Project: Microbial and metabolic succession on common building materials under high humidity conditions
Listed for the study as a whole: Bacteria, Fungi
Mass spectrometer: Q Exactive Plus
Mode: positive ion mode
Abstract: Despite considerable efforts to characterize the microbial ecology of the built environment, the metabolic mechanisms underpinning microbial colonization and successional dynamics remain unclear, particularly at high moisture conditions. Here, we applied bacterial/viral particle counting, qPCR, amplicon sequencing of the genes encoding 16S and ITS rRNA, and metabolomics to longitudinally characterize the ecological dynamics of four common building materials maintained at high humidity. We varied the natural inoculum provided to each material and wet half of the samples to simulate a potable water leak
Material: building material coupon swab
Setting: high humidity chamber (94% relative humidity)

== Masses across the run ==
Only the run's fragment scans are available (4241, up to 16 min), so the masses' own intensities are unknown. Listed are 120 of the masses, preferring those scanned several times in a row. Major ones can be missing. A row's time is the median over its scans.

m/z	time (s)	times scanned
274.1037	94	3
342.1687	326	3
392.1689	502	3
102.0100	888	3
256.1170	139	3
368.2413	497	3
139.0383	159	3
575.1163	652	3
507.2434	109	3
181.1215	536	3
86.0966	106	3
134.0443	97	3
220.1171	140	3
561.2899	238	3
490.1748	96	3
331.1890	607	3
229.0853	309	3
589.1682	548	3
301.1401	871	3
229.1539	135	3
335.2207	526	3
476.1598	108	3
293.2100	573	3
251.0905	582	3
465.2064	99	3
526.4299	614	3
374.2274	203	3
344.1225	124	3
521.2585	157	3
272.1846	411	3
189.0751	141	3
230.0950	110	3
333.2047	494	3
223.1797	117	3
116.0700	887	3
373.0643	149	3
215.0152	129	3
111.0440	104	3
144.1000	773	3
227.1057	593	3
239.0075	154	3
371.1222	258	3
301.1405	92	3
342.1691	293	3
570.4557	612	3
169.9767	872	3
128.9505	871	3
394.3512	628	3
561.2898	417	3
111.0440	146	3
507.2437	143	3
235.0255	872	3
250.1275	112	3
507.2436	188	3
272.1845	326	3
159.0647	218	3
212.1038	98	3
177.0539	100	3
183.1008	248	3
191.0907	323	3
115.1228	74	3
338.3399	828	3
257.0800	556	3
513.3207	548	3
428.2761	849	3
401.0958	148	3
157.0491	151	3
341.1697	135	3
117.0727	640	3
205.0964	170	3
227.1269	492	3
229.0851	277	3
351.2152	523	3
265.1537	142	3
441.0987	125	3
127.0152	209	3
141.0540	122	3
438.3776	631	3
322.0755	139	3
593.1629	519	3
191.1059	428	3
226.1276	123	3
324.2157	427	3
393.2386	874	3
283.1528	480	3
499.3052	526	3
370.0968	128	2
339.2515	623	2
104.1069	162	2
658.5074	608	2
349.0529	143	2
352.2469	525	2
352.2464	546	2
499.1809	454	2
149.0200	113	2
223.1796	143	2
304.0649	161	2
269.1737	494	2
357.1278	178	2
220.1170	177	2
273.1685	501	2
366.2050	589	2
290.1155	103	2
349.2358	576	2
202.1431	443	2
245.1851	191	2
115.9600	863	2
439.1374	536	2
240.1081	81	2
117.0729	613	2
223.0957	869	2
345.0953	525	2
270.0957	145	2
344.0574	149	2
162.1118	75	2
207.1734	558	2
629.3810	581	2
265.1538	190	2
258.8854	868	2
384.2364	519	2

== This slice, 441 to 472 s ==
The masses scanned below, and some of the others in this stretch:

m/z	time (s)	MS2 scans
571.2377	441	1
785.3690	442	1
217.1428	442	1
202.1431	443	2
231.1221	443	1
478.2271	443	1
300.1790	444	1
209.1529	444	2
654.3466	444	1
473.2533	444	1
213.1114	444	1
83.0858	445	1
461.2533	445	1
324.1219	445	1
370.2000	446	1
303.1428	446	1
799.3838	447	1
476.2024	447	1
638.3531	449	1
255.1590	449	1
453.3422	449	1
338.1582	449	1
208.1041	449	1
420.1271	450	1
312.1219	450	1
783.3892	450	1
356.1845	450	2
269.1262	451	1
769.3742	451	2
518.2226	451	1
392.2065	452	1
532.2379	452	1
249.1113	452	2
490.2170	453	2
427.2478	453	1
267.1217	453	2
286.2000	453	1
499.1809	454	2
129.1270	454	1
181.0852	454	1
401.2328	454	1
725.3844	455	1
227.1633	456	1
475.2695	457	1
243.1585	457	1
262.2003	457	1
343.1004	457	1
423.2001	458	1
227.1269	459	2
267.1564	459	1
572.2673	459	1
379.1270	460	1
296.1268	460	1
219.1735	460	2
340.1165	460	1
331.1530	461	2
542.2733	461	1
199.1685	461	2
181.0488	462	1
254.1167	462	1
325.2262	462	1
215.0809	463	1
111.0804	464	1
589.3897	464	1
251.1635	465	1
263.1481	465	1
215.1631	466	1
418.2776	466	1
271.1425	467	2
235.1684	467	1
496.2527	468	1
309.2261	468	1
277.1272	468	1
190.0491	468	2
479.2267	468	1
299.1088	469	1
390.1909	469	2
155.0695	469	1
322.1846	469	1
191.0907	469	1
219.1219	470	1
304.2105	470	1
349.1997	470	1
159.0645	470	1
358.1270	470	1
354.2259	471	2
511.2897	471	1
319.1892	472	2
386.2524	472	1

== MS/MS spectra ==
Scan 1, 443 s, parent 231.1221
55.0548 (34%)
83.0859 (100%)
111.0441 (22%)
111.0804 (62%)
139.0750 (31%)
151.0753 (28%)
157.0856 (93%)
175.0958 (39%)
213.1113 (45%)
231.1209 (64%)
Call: Ion formula C11H19O5+; adduct and structure open. (p = 0.99).
Peaks: 231.1209: C11H19O5+ precursor; 213.1113: C11H17O4+; 175.0958: C8H15O4+; 157.0856: C8H13O3+; 151.0753: C9H11O2+; 139.0750: C8H11O2+; 111.0804: C7H11O+; 111.0441: C6H7O2+; 83.0859: C6H11+; 55.0548: C4H7+
Ranked candidates for C11H18O5 [M+H]+: 8-(oxiran-2-ylmethoxy)-8-oxooctanoic acid, O=C(O)CCCCCCC(=O)OCC1CO1: 0.15; not listed: 0.85

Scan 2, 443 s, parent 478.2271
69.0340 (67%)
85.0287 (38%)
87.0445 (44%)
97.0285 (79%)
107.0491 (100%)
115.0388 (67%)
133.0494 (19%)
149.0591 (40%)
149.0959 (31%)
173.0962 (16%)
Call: Ion formula C21H36NO11+; adduct and structure open. (p = 0.99). Likely class: Fatty Acyls.
Peaks: 173.0962: C12H13O+; 149.0959: C10H13O+; 149.0591: C9H9O2+; 133.0494: C5H9O4+; 115.0388: C5H7O3+; 107.0491: C7H7O+; 97.0285: C5H5O2+; 87.0445: C4H7O2+; 85.0287: C4H5O2+; 69.0340: C4H5O+

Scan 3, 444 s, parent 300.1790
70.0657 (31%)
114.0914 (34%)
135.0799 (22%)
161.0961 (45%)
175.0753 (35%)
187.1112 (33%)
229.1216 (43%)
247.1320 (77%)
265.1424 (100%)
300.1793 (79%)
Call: Ion formula C15H26NO5+; adduct and structure open. (p = 1.00).
Peaks: 300.1793: C15H26NO5+ precursor; 265.1424: C15H21O4+; 247.1320: C15H19O3+; 229.1216: C15H17O2+; 187.1112: C13H15O+; 161.0961: C11H13O+; 135.0799: C9H11O+

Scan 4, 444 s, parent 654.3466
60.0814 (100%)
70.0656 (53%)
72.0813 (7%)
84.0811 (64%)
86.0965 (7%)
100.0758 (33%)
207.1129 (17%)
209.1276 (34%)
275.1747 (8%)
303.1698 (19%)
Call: Small ions: 100.0758 C5H10NO+, 86.0965 C5H12N+, 84.0811 C5H10N+, 72.0813 C4H10N+, 70.0656 C4H8N+, 60.0814 C3H10N+. Formula: undetermined. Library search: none.

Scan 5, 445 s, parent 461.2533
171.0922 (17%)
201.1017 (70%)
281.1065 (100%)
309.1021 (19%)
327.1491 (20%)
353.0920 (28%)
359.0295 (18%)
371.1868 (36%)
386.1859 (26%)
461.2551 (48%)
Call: Formula: undetermined. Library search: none.

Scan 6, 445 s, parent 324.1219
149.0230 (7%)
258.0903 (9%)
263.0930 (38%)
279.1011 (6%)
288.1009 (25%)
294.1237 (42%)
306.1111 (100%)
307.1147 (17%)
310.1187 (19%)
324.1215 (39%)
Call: Ion formula C19H18NO4+; adduct and structure open. (p = 0.98).
Peaks: 324.1215: C19H18NO4+ precursor; 306.1111: C19H16NO3+; 288.1009: C19H14NO2+; 279.1011: C18H15O3+; 263.0930: C17H13NO2+•; 258.0903: C18H12NO+; 149.0230: C8H5O3+

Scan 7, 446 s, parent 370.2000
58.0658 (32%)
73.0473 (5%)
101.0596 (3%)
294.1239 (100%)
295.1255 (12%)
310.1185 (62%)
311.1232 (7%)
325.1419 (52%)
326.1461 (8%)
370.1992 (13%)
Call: Likely formula C22H28NO4 ([M]+, ion C22H28NO4+). (p = 0.71). Likely class: 6,6a-secoaporphines.
Peaks: 370.1992: C22H28NO4+ precursor; 325.1419: C20H21O4+; 310.1185: C19H18O4+•; 294.1239: C19H18O3+•; 58.0658: C3H8N+
Ranked candidates: COc1cc2ccc3c(CCN(C)C)cc(OC)c(OC)c3c2cc1OC as [M+H]+: 0.07; N-Methylglaucine, COc1cc2c(cc1OC)-c1c(OC)c(OC)cc3c1C(C2)[N+](C)(C)CC3 as [M]+: 0.06; O,O'-Dimethylmagnoflorine, COc1ccc2c(c1OC)-c1c(OC)c(OC)cc3c1C(C2)[N+](C)(C)CC3 as [M]+: 0.04; not listed: 0.83

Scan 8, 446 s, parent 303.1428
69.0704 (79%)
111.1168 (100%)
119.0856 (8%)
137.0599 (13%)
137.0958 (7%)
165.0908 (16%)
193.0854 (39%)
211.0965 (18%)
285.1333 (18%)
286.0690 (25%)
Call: Likely formula C14H22O7 ([M+H]+, ion C14H23O7+). (p = 0.81).
Peaks: 285.1333: C14H21O6+; 211.0965: C11H15O4+; 193.0854: C11H13O3+; 165.0908: C10H13O2+; 137.0958: C9H13O+; 137.0599: C8H9O2+; 119.0856: C9H11+; 111.1168: C8H15+; 69.0704: C5H9+

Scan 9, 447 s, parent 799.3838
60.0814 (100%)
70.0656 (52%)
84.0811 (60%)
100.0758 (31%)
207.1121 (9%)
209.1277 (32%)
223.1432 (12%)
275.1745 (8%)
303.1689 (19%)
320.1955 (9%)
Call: Small ions: 100.0758 C5H10NO+, 84.0811 C5H10N+, 70.0656 C4H8N+, 60.0814 C3H10N+. Formula: undetermined. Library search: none.

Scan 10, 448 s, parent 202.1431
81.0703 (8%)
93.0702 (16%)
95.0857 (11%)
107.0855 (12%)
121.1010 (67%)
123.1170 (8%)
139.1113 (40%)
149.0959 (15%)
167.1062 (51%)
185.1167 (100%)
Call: Likely formula C10H16O3 ([M+NH4]+, ion C10H20NO3+). (p = 0.97).
Peaks: 185.1167: C10H17O3+; 167.1062: C10H15O2+; 149.0959: C10H13O+; 139.1113: C9H15O+; 123.1170: C9H15+; 121.1010: C9H13+; 107.0855: C8H11+; 95.0857: C7H11+; 93.0702: C7H9+; 81.0703: C6H9+

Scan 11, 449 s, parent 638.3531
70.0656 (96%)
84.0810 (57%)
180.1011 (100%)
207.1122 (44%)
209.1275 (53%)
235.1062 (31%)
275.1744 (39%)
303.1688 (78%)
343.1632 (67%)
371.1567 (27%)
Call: Tentative composition C34H48N5O7+. (p = 0.87).
Peaks: 371.1567: C15H23N4O7+; 275.1744: C16H23N2O2+; 235.1062: C10H13N5O2+•; 209.1275: C11H17N2O2+; 207.1122: C11H15N2O2+; 180.1011: C10H14NO2+; 84.0810: C5H10N+; 70.0656: C4H8N+

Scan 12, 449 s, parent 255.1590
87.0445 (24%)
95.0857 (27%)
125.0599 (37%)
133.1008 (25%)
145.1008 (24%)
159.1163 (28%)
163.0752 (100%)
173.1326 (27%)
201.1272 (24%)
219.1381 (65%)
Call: Tentative composition C14H23O4+. This ion alone may not settle the call. (p = 0.81).
Peaks: 219.1381: C14H19O2+; 201.1272: C14H17O+; 173.1326: C13H17+; 159.1163: C12H15+; 145.1008: C11H13+; 133.1008: C10H13+; 125.0599: C7H9O2+; 95.0857: C7H11+; 87.0445: C4H7O2+

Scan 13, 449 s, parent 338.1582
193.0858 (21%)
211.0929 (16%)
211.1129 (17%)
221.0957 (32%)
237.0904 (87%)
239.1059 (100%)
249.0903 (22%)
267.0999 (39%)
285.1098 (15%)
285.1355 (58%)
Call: Ion formula C17H24NO6+; adduct and structure open. (p = 0.96).
Peaks: 285.1355: C17H19NO3+•; 249.0903: C17H13O2+; 239.1059: C16H15O2+; 237.0904: C16H13O2+; 221.0957: C16H13O+; 193.0858: C11H13O3+

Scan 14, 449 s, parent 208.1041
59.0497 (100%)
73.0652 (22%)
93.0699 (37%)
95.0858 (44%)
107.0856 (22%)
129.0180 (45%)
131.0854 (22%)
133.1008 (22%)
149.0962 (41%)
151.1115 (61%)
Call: Small ions: 133.1008 C10H13+, 131.0854 C10H11+. Formula: undetermined. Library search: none.

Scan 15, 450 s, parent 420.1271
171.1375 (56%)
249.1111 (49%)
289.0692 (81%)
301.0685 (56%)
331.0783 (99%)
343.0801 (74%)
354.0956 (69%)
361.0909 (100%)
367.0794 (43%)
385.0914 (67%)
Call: Losses from the precursor: H2O + NH3 to 385.0914. Formula: undetermined. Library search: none.

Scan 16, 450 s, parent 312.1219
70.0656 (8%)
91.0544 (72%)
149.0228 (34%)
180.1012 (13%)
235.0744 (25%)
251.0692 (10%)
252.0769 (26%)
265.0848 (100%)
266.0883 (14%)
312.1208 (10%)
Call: Ion formula C18H18NO4+; adduct and structure open. (p = 1.00).
Peaks: 312.1208: C18H18NO4+ precursor; 265.0848: C17H13O3+; 252.0769: C16H12O3+•; 251.0692: C16H11O3+; 235.0744: C16H11O2+; 180.1012: C10H14NO2+; 149.0228: C8H5O3+; 91.0544: C7H7+; 70.0656: C4H8N+

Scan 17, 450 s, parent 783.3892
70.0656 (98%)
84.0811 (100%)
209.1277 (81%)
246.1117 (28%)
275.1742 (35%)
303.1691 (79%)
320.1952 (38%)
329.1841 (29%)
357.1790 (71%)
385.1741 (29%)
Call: Small ions: 84.0811 C5H10N+, 70.0656 C4H8N+. Formula: undetermined. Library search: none.

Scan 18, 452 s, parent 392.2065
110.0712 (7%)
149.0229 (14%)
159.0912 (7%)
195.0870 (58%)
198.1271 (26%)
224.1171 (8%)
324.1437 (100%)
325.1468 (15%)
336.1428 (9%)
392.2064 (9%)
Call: Level 2: Roquefortine D | C22H25N5O2 | [M+H]+ | c1(CC2NC(=O)C3CC4(C(C)(C)C=C)c5ccccc5NC4N3C2=O)cnc[nH]1. (Organoheterocyclic compounds / Indoles and derivatives).
Peaks: 392.2064: C22H26N5O2+ precursor; 324.1437: C17H18N5O2+ from *C12CC3C(=O)NC(Cc4cnc[nH]4)C(=O)N3C1Nc1ccccc12; 224.1171: C14H14N3+; 198.1271: C14H16N+; 195.0870: C8H11N4O2+; 159.0912: C10H11N2+; 110.0712: C5H8N3+ histidine immonium

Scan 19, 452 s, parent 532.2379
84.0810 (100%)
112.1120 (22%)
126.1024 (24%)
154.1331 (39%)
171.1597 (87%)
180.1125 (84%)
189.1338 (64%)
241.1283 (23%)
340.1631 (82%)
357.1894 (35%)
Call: Small ions: 171.1597 C8H19N4+, 154.1331 C8H16N3+, 126.1024 C6H12N3+, 112.1120 C7H14N+, 84.0810 C5H10N+. Formula: undetermined. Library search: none.

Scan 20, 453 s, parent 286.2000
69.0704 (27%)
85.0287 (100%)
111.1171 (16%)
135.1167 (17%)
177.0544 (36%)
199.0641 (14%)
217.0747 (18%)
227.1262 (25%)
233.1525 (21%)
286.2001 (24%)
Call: [M+H]+ of CAR 8:1, C15H27NO4 (rule-based lipid annotation).
Peaks: 286.2001: C15H28NO4+ precursor; 233.1525: C15H21O2+; 135.1167: C10H15+; 111.1171: C8H15+; 85.0287: C4H5O2+; 69.0704: C5H9+

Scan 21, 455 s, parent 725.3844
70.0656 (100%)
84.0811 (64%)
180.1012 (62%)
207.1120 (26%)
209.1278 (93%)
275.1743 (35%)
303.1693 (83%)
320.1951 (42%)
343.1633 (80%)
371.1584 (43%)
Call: Small ions: 84.0811 C5H10N+, 70.0656 C4H8N+. Formula: undetermined. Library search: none.

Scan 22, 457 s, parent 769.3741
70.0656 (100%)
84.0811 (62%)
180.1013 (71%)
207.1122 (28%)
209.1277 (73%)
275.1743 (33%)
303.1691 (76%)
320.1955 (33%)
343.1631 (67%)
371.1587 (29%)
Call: Small ions: 84.0811 C5H10N+, 70.0656 C4H8N+. Formula: undetermined. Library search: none.

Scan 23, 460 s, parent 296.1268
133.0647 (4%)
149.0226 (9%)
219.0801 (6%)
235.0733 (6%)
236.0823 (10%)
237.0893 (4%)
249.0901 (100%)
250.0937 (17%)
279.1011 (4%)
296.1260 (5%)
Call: Tentative composition C18H18NO3+. (p = 0.84).
Peaks: 296.1260: C18H18NO3+ precursor; 249.0901: C17H13O2+; 236.0823: C16H12O2+•; 219.0801: C16H11O+; 149.0226: C8H5O3+; 133.0647: C9H9O+

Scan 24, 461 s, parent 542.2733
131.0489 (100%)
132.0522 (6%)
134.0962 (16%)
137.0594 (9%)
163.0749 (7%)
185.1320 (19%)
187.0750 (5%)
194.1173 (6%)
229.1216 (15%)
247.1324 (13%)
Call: Tentative formulas, best first: C30H40NO8+ 0.81. Assuming C30H40NO8+: fragment formulas: 247.1324 C15H19O3+, 229.1216 C15H17O2+, 194.1173 C11H16NO2+, 187.0750 C12H11O2+, 185.1320 C14H17+, 163.0749 C10H11O2+, 137.0594 C8H9O2+, 131.0489 C9H7O+. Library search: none.

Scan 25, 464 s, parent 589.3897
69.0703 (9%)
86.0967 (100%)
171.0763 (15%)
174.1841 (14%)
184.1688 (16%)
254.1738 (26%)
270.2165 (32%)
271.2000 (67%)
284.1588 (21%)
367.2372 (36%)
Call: Likely formula C27H52N6O8 ([M+H]+, ion C27H53N6O8+). (p = 0.89).
Peaks: 270.2165: C14H28N3O2+; 184.1688: C11H22NO+; 171.0763: C7H11N2O3+; 86.0967: C5H12N+; 69.0703: C5H9+

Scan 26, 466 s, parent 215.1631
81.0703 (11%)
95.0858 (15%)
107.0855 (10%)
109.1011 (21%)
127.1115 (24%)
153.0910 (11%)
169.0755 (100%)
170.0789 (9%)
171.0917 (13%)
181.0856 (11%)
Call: Tentative composition C12H23O3+.

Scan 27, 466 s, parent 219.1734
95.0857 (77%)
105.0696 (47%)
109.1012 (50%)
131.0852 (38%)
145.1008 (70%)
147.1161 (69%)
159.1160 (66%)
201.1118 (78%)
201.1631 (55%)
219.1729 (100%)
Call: Ion formula C15H23O+; adduct and structure open. (p = 1.00).
Peaks: 219.1729: C15H23O+ precursor; 201.1631: C15H21+; 159.1160: C12H15+; 147.1161: C11H15+; 145.1008: C11H13+; 131.0852: C10H11+; 109.1012: C8H13+; 105.0696: C8H9+; 95.0857: C7H11+

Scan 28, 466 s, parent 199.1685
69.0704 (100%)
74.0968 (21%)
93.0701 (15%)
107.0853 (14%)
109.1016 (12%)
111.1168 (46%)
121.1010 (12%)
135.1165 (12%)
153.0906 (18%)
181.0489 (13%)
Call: Likely formula C12H22O2 ([M+H]+, ion C12H23O2+). (p = 0.83).
Peaks: 135.1165: C10H15+; 121.1010: C9H13+; 111.1168: C8H15+; 109.1016: C8H13+; 107.0853: C8H11+; 93.0701: C7H9+; 69.0704: C5H9+

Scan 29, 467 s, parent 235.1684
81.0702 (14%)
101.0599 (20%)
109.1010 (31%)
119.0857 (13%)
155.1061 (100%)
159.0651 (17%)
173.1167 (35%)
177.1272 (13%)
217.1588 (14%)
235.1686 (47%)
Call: Likely formula C15H22O2 ([M+H]+, ion C15H23O2+). (p = 0.77).
Peaks: 235.1686: C15H23O2+ precursor; 217.1588: C15H21O+; 177.1272: C12H17O+; 155.1061: C9H15O2+; 119.0857: C9H11+; 109.1010: C8H13+; 101.0599: C5H9O2+; 81.0702: C6H9+

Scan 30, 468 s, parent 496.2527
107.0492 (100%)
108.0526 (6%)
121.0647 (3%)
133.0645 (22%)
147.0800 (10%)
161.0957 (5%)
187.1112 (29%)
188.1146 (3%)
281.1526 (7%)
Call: Tentatively OCC1OC(OC(CCc2ccc(O)cc2)CC(O)CCc2ccc(O)cc2)C(O)C(O)C1O or a related isomer (C25H34O9, [M+NH4]+). (p = 0.52).
Peaks: 187.1112: C13H15O+; 161.0957: C11H13O+; 147.0800: C10H11O+; 133.0645: C9H9O+; 107.0492: C7H7O+

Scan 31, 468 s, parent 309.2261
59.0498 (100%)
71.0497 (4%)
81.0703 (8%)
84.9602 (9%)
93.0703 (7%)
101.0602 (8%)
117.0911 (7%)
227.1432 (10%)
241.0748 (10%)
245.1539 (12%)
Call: Small ions: 117.0911 C6H13O2+, 101.0602 C5H9O2+, 93.0703 C7H9+, 81.0703 C6H9+, 59.0498 C3H7O+. Tentative formulas, best first: C15H33O6+ 0.46. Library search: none.

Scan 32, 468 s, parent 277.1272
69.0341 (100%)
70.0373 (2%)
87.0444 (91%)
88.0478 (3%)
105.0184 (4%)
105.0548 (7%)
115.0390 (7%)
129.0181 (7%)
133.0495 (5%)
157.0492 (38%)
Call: Likely Triethyl citrate, CCOC(=O)CC(O)(CC(=O)OCC)C(=O)OCC (C12H20O7, [M+H]+). (p = 0.80). Likely class: Carboxylic acids and derivatives.
Peaks: 157.0492: C7H9O4+; 133.0495: C5H9O4+; 129.0181: C5H5O4+; 115.0390: C5H7O3+; 105.0548: C4H9O3+; 87.0444: C4H7O2+ from *CC(=O)OCC; 69.0341: C4H5O+
Ranked candidates for C12H20O7 [M+H]+: Triethyl citrate, CCOC(=O)CC(O)(CC(=O)OCC)C(=O)OCC: 0.80; 3R-[3R-(3R-Hydroxybutyryloxy)-butyryloxy)buteric acid, CC(O)CC(=O)OC(C)CC(=O)OC(C)CC(=O)O: 0.06; not listed: 0.14

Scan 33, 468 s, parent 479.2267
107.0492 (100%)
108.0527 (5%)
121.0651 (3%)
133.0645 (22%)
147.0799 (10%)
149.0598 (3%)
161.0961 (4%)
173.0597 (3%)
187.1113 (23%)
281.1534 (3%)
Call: Comes out with scan 30, and together they fit one molecule, C25H34O9, as [M+NH4]+ there and [M+H]+ here. Tentatively OCC1OC(OC(CCc2ccc(O)cc2)CC(O)CCc2ccc(O)cc2)C(O)C(O)C1O or a related isomer (C25H34O9, [M+H]+). (p = 0.61).
Peaks: 187.1113: C13H15O+; 161.0961: C11H13O+; 147.0799: C10H11O+; 133.0645: C9H9O+; 107.0492: C7H7O+

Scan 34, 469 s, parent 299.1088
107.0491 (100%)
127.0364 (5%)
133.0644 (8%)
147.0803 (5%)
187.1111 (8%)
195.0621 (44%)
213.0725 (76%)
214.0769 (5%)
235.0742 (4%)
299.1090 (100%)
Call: [M+Na]+ of C12H20O7; best candidate, uncertain: 3R-[3R-(3R-Hydroxybutyryloxy)-butyryloxy)buteric acid, CC(O)CC(=O)OC(C)CC(=O)OC(C)CC(=O)O. A better scan would help confirm this. (p = 0.61).
Peaks: 299.1090: C12H20NaO7+ precursor; 213.0725: C8H14NaO5+; 195.0621: C8H12NaO4+; 147.0803: C10H11O+; 133.0644: C9H9O+; 127.0364: C4H8NaO3+; 107.0491: C7H7O+
Ranked candidates for C12H20O7 [M+Na]+: 3R-[3R-(3R-Hydroxybutyryloxy)-butyryloxy)buteric acid, CC(O)CC(=O)OC(C)CC(=O)OC(C)CC(=O)O: 0.61; not listed: 0.39

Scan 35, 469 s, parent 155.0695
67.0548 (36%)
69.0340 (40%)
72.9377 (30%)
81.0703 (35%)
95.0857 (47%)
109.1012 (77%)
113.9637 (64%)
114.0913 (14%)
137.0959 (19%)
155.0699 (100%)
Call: Ion formula C8H11O3+; adduct and structure open. A better scan would help confirm this.

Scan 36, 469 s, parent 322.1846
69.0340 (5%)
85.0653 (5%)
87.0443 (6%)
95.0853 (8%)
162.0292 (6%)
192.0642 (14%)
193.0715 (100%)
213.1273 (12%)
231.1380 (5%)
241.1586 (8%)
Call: Ion formula C14H28NO7+; adduct and structure open. A better scan would help confirm this.

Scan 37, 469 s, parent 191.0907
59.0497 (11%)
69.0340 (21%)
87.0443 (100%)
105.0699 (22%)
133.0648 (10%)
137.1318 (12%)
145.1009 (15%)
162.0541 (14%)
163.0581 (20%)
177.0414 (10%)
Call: Likely formula C8H14O5 ([M+H]+, ion C8H15O5+). (p = 0.79).
Peaks: 87.0443: C4H7O2+; 69.0340: C4H5O+; 59.0497: C3H7O+
Ranked candidates for C8H14O5 [M+H]+: CC(O)CC(=O)OC(C)CC(=O)O: 0.14; 2,3,4-trihydroxybutyl 2-methylprop-2-enoate, C=C(C)C(=O)OCC(O)C(O)CO: 0.06; Diethylene glycol diacetate, CC(=O)OCCOCCOC(C)=O: 0.05; not listed: 0.75

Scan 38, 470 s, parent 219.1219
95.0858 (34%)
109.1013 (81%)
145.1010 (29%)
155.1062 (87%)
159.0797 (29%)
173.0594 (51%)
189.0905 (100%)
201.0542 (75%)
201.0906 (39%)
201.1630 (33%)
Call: Ion formula C10H19O5+; adduct and structure open.

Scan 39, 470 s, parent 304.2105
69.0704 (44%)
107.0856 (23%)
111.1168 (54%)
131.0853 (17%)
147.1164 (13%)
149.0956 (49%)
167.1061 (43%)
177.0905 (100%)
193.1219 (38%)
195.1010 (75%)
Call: Likely formula C15H26O5 ([M+NH4]+, ion C15H30NO5+). (p = 0.97).
Peaks: 193.1219: C12H17O2+; 167.1061: C10H15O2+; 149.0956: C10H13O+; 147.1164: C11H15+; 131.0853: C10H11+; 111.1168: C8H15+; 107.0856: C8H11+; 69.0704: C5H9+

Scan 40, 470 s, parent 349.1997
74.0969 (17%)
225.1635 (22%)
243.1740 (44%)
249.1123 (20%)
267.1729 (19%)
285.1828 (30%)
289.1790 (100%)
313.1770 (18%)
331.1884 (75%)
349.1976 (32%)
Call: Likely formula C20H28O5 ([M+H]+, ion C20H29O5+). (p = 0.81).
Peaks: 349.1976: C20H29O5+ precursor; 289.1790: C18H25O3+; 267.1729: C19H23O+; 249.1123: C14H17O4+; 243.1740: C17H23O+; 225.1635: C17H21+
Ranked candidates for C20H28O5 [M+H]+: CC(=O)OC1CCC2(C)C(C1)CC1OC3OC(=O)C4(C)CCC2C1C34: 0.05; Gibberellin A53, C=C1CC23CC1(O)CCC2C1(C)CCCC(C)(C(=O)O)C1C3C(=O)O: 0.05; not listed: 0.90

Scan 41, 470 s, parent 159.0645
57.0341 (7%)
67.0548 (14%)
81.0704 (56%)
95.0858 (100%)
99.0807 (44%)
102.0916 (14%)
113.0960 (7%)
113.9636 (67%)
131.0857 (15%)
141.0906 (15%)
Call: Ion formula C7H11O4+; adduct and structure open. A better scan would help confirm this.

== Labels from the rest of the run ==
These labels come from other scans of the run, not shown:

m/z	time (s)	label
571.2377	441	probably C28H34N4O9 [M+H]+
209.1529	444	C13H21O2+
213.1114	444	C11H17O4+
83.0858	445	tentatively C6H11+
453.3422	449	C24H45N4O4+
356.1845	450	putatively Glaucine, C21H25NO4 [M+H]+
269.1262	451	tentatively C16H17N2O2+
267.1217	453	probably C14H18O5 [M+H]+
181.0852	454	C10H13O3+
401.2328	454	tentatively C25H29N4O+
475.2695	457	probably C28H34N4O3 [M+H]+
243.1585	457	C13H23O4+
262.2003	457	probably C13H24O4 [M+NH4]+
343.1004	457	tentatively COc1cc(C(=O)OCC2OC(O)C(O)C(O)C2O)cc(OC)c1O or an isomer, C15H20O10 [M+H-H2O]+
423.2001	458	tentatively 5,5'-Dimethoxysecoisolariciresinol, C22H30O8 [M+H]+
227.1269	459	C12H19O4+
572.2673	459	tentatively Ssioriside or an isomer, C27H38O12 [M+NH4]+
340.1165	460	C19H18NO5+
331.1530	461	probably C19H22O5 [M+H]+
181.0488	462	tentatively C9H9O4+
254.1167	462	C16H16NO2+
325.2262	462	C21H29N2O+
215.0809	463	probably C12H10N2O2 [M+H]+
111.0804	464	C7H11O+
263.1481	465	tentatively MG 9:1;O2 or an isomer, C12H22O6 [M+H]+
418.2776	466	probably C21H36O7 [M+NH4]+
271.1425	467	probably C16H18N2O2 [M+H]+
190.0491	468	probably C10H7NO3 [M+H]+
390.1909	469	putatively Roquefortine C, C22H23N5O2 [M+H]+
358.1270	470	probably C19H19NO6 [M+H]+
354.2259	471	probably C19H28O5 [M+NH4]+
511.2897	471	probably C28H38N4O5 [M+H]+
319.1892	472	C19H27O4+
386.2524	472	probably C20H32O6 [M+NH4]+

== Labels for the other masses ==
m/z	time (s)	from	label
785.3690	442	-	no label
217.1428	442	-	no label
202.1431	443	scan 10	probably C10H16O3 [M+NH4]+
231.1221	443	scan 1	C11H19O5+
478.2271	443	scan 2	C21H36NO11+
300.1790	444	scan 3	C15H26NO5+
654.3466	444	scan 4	no label
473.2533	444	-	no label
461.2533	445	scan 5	no label
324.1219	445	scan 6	C19H18NO4+
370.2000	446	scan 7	probably C22H28NO4 [M]+
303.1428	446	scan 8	probably C14H22O7 [M+H]+
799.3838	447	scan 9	no label
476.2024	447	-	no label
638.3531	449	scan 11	tentatively C34H48N5O7+
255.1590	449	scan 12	tentatively C14H23O4+
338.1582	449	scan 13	C17H24NO6+
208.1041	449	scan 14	no label
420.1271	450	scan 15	no label
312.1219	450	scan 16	C18H18NO4+
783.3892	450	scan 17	no label
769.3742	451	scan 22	no label
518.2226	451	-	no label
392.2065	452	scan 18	putatively Roquefortine D, C22H25N5O2 [M+H]+
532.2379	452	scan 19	no label
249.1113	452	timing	probably [M+H-H2O]+ of the molecule that gives 267.1217 (C14H18O5)
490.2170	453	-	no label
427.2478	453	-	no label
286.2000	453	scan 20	CAR 8:1, C15H27NO4 [M+H]+
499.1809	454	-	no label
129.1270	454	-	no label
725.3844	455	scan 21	no label
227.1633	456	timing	probably [M+H-H2O]+ of the molecule that gives 262.2003 (C13H24O4)
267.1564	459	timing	probably [M+Na]+ of the molecule that gives 262.2003 (C13H24O4)
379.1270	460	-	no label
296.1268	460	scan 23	tentatively C18H18NO3+
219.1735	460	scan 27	C15H23O+
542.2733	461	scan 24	no label
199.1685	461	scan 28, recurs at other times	probably C12H22O2 [M+H]+ (perhaps background, or a peak's tail)
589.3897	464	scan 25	probably C27H52N6O8 [M+H]+
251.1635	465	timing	probably [M+H-2H2O]+ of the molecule that gives 304.2105 (C15H26O5)
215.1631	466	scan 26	tentatively C12H23O3+
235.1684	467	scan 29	probably C15H22O2 [M+H]+
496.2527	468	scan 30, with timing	probably [M+NH4]+ of the molecule that gives 479.2267 (C25H34O9)
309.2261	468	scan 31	no label
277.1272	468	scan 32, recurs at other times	likely Triethyl citrate, C12H20O7 [M+H]+, usually a lab contaminant (perhaps background, or a peak's tail)
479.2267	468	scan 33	tentatively OCC1OC(OC(CCc2ccc(O)cc2)CC(O)CCc2ccc(O)cc2)C(O)C(O)C1O or an isomer, C25H34O9 [M+H]+
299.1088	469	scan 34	tentatively 3R-[3R-(3R-Hydroxybutyryloxy)-butyryloxy)buteric acid, C12H20O7 [M+Na]+
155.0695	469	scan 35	probably C8H11O3+
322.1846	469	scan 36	probably C14H28NO7+
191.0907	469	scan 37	probably C8H14O5 [M+H]+
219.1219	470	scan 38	probably C10H19O5+
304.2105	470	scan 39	probably C15H26O5 [M+NH4]+
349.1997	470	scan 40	probably C20H28O5 [M+H]+
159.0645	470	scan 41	probably C7H11O4+

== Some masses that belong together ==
- At 453 s, 2 masses probably come from one molecule, C14H18O5: 267.1217 [M+H]+ and 249.1113 [M+H-H2O]+.
- At 457 s, 3 masses probably come from one molecule, C13H24O4: 262.2003 [M+NH4]+, 267.1564 [M+Na]+ and 227.1633 [M+H-H2O]+.
- At 468 s, 2 masses probably come from one molecule, tentatively OCC1OC(OC(CCc2ccc(O)cc2)CC(O)CCc2ccc(O)cc2)C(O)C(O)C1O or an isomer (C25H34O9): 479.2267 [M+H]+ and 496.2527 [M+NH4]+.
- At 470 s, 2 masses probably come from one molecule, C15H26O5: 304.2105 [M+NH4]+ and 251.1635 [M+H-2H2O]+.